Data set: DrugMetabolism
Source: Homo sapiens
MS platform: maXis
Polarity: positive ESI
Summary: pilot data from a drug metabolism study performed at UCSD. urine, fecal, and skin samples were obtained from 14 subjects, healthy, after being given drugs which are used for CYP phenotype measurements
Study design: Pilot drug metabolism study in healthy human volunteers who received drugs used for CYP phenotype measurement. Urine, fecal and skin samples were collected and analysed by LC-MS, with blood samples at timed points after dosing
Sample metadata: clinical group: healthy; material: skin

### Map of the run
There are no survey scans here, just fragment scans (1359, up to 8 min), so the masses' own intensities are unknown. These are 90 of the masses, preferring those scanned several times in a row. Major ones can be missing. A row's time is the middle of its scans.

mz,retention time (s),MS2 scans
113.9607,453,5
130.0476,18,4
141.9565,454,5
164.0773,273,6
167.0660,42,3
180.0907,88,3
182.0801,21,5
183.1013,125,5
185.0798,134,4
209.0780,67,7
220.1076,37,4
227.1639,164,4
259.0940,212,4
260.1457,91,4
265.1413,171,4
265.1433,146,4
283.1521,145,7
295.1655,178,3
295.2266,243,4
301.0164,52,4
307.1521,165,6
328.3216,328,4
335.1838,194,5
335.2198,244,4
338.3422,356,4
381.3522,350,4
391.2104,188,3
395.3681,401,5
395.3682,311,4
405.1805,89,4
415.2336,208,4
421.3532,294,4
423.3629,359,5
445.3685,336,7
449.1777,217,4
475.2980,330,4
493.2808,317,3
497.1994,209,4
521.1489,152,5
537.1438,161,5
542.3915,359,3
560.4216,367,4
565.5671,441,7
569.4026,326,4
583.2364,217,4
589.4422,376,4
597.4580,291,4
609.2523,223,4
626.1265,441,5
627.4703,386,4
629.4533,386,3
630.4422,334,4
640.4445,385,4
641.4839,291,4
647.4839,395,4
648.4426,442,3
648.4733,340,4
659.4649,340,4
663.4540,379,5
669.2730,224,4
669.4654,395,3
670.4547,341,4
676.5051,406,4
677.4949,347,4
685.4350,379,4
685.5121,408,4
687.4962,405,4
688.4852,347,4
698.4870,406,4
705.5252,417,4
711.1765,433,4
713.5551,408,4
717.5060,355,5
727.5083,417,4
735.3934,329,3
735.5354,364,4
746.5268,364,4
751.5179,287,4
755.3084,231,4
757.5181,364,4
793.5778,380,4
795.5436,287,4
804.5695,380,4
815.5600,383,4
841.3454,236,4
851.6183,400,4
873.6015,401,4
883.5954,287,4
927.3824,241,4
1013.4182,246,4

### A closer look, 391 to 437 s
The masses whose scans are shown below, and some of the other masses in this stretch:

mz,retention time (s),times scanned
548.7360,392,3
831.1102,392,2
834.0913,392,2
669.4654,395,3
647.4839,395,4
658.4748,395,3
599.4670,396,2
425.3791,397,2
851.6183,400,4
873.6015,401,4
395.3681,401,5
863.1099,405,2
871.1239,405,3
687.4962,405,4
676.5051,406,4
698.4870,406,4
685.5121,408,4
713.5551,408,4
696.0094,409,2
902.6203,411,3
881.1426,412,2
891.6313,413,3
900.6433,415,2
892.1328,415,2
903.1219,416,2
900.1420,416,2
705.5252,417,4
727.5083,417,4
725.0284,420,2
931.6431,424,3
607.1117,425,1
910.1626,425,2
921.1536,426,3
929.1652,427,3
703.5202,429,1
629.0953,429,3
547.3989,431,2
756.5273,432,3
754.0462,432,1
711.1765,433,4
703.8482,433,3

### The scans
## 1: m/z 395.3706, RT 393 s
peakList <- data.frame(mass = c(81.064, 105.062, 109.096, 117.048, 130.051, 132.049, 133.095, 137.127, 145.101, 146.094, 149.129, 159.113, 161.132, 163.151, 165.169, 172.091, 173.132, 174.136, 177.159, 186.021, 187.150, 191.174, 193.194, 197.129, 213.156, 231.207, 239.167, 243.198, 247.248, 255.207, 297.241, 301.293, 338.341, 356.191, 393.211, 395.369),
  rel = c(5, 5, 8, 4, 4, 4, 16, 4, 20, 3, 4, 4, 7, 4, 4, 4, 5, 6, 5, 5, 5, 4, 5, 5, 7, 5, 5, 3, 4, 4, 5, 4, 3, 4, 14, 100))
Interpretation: Best ion formula, uncertain: C29H47+. This scan alone may not settle the call.

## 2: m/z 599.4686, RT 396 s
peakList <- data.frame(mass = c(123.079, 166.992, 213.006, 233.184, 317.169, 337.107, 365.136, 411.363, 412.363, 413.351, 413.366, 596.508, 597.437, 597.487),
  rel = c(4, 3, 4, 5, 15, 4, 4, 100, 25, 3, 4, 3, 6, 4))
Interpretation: Best ion formula, uncertain: C38H63O5+. This scan alone may not settle the call. Estimated probability 0.71.
Chance of each structure for C38H62O5 [M+H]+:
CCC(CCC(C)C1CCC2C3C(=O)C=C4CC(OC(=O)CCCCCCCC(=O)O)CCC4(C)C3CCC12C)C(C)C (in silico): 0.11
other: 0.89
Annotated peaks:
411.363 = C29H47O+

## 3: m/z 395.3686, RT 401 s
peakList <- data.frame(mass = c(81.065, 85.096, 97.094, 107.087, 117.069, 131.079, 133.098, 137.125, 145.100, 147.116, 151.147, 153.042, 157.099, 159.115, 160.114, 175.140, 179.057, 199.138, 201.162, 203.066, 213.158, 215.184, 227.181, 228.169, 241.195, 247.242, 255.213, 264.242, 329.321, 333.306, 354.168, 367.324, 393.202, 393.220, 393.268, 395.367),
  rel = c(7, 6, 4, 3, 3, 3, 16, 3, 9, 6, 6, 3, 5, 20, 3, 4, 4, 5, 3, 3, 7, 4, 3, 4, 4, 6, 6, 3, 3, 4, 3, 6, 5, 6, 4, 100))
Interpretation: Best ion formula, uncertain: C29H47+. This scan alone may not settle the call.

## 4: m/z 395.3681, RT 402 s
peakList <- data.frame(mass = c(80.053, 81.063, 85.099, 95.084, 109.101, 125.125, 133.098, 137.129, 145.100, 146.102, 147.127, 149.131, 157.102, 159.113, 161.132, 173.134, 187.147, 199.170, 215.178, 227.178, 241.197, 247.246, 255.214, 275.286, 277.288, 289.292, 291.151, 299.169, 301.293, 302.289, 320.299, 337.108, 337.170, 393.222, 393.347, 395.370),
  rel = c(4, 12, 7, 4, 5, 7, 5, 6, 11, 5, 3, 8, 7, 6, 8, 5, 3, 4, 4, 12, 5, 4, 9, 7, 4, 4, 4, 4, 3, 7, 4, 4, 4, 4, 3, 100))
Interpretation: Best ion formula, uncertain: C29H47+. This scan alone may not settle the call.

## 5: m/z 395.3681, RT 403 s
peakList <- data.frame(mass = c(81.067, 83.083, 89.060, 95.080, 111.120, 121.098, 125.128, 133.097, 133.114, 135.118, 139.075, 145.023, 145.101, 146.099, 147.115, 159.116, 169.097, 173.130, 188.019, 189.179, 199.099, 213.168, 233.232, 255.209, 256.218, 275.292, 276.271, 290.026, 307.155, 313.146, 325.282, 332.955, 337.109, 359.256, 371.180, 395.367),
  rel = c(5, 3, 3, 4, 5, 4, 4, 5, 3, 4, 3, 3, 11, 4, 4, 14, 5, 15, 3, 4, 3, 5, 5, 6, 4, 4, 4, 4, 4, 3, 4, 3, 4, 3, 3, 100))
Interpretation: Best ion formula, uncertain: C29H47+. This scan alone may not settle the call.

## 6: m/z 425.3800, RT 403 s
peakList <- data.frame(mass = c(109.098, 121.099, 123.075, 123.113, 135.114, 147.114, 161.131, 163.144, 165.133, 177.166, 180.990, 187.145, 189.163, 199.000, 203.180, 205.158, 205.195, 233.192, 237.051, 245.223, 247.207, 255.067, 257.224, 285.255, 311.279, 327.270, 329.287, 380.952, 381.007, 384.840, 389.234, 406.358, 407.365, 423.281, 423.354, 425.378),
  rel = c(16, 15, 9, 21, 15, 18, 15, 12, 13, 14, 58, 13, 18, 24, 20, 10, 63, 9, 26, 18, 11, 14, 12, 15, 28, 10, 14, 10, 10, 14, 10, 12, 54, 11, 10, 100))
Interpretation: Best ion formula, uncertain: C30H49O+.

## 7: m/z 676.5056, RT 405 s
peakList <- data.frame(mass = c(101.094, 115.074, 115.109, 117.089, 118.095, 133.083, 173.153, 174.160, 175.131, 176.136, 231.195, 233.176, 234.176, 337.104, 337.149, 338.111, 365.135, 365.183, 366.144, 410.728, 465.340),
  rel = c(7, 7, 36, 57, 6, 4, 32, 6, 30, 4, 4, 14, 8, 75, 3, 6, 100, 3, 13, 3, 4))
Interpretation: Low-mass fragments fit 174.160 C8H20N3O+, 118.095 C4H12N3O+. No confident formula. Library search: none.

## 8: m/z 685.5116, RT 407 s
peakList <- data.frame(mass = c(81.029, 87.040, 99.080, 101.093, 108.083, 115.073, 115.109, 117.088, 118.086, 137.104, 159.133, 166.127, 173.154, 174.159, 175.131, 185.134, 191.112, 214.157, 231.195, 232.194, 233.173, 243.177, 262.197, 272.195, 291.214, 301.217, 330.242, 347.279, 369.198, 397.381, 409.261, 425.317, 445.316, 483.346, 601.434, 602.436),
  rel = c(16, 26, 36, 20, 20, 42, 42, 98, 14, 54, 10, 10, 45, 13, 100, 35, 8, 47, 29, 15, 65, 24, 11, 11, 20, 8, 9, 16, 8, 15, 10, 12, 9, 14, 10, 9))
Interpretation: Low-mass fragments fit 173.154 C10H21O2+, 118.086 C5H12NO2+. No confident formula. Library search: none.

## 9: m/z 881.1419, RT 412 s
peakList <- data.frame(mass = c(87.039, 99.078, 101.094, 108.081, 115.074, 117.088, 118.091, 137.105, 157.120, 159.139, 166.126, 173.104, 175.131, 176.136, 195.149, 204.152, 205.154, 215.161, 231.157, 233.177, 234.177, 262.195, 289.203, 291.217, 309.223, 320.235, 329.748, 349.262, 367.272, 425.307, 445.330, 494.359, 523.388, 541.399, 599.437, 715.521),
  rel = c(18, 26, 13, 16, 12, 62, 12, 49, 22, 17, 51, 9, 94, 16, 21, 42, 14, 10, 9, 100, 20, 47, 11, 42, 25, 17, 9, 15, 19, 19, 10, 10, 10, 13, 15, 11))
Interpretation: Low-mass fragments fit 159.139 C9H19O2+, 108.081 C7H10N+. No confident formula. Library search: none.

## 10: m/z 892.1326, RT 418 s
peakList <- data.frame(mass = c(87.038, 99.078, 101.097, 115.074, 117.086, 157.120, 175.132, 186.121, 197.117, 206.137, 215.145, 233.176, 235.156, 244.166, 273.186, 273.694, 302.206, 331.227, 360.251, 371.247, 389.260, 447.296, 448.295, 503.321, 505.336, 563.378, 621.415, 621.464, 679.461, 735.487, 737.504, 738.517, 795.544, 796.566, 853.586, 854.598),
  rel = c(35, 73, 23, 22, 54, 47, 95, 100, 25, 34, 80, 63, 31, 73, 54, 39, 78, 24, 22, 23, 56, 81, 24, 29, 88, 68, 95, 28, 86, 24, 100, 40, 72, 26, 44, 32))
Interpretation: Low-mass fragments fit 101.097 C6H13O+. No confident formula. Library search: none.

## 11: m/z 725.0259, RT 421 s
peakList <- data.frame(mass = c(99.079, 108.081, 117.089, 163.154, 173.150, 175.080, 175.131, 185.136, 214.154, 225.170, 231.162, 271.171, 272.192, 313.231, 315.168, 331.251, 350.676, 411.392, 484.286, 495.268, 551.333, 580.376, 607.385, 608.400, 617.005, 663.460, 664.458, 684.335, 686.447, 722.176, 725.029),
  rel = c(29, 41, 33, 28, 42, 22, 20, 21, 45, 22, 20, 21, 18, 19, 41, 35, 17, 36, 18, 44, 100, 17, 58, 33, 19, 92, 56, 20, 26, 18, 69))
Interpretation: Low-mass fragments fit 163.154 C6H19N4O+, 108.081 C7H10N+. No confident formula. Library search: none.

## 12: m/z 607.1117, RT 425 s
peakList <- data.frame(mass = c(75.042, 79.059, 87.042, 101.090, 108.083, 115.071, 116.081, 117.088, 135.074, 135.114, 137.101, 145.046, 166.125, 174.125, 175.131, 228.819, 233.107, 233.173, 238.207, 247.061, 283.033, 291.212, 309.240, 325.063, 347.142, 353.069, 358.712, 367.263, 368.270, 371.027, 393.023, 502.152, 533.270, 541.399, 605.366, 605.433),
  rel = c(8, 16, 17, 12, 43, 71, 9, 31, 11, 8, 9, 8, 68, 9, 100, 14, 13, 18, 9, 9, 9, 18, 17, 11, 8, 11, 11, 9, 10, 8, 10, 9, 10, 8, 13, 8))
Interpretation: Low-mass fragments fit 87.042 C4H7O2+, 75.042 C3H7O2+. No confident formula. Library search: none.

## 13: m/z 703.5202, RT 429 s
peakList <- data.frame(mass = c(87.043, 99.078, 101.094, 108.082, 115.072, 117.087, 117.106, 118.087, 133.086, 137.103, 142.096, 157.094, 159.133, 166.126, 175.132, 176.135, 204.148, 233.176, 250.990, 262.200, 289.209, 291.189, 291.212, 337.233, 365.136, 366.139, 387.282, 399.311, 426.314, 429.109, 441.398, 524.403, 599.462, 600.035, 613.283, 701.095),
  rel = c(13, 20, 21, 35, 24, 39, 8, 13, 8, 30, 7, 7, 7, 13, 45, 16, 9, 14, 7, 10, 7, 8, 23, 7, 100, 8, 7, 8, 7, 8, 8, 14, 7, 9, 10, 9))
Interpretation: Low-mass fragments fit 118.087 C5H12NO2+, 87.043 C4H7O2+. No confident formula. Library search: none.

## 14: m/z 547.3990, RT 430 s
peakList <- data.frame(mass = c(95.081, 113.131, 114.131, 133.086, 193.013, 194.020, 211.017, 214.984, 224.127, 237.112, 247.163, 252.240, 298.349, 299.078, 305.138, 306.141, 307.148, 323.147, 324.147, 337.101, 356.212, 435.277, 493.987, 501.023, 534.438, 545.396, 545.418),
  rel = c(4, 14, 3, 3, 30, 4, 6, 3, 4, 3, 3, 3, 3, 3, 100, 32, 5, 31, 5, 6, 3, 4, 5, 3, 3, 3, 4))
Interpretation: C33H55O6+; most likely C33H54O6 as [M+H]+. No structure assigned. Estimated probability 0.93.
Annotated peaks:
435.277 = C25H39O6+
323.147 = C17H23O6+
305.138 = C17H21O5+
193.013 = C9H5O5+
113.131 = C8H17+

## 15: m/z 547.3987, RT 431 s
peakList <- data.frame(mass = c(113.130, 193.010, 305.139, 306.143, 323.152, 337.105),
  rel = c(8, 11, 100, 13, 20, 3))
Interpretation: C33H55O6+; most likely C33H54O6 as [M+H]+. No structure assigned. Estimated probability 0.94.
Annotated peaks:
305.139 = C17H21O5+
193.010 = C9H5O5+

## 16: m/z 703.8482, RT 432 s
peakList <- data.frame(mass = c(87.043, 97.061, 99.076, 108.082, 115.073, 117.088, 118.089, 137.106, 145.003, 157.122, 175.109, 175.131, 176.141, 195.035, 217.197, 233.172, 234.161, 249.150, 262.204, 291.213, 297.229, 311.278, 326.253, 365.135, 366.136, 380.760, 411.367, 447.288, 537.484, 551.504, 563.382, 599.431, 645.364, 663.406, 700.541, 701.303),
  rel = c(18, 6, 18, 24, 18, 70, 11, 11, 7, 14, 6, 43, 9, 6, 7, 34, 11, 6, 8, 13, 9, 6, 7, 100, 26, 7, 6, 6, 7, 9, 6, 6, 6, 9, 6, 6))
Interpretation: Low-mass fragments fit 108.082 C7H10N+, 87.043 C4H7O2+. No confident formula. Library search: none.

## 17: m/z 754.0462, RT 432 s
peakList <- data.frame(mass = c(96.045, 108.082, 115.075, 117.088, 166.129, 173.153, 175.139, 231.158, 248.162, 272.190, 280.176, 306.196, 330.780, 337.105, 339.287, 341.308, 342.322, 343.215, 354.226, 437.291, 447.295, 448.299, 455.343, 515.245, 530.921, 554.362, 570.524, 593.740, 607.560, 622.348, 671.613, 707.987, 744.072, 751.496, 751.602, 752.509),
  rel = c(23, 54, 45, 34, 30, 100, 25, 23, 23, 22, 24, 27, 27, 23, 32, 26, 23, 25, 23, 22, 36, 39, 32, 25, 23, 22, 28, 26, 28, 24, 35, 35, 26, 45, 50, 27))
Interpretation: Low-mass fragments fit 108.082 C7H10N+, 96.045 C5H6NO+. No confident formula. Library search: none.

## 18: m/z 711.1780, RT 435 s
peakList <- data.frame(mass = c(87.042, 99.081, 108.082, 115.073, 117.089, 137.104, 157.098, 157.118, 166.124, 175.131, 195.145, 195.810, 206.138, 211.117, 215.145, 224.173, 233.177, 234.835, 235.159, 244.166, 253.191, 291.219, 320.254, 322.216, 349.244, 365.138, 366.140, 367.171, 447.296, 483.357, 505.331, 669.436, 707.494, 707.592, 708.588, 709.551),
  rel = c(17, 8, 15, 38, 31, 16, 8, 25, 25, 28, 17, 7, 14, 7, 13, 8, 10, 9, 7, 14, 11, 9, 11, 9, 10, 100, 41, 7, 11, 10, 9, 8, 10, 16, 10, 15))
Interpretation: Low-mass fragments fit 108.082 C7H10N+, 87.042 C4H7O2+. No confident formula. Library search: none.

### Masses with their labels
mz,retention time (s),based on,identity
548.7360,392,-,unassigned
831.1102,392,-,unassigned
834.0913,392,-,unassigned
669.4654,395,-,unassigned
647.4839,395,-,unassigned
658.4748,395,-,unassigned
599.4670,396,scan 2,tentatively C38H63O5+
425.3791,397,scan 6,tentatively C30H49O+
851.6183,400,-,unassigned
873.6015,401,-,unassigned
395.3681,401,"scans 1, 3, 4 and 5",tentatively C29H47+
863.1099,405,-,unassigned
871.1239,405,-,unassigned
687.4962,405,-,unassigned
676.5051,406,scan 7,unassigned
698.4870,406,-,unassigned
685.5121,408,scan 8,unassigned
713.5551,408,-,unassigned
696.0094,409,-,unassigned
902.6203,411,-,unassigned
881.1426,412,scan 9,unassigned
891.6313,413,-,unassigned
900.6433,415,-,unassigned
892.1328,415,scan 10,unassigned
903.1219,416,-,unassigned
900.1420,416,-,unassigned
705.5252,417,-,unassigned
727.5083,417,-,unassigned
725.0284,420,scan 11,unassigned
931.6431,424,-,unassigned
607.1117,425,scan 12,unassigned
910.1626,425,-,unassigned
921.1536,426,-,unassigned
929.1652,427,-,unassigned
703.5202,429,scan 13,unassigned
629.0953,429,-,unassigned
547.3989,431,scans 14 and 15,probably C33H54O6 [M+H]+
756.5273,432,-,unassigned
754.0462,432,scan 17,unassigned
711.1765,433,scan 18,unassigned
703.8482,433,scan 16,unassigned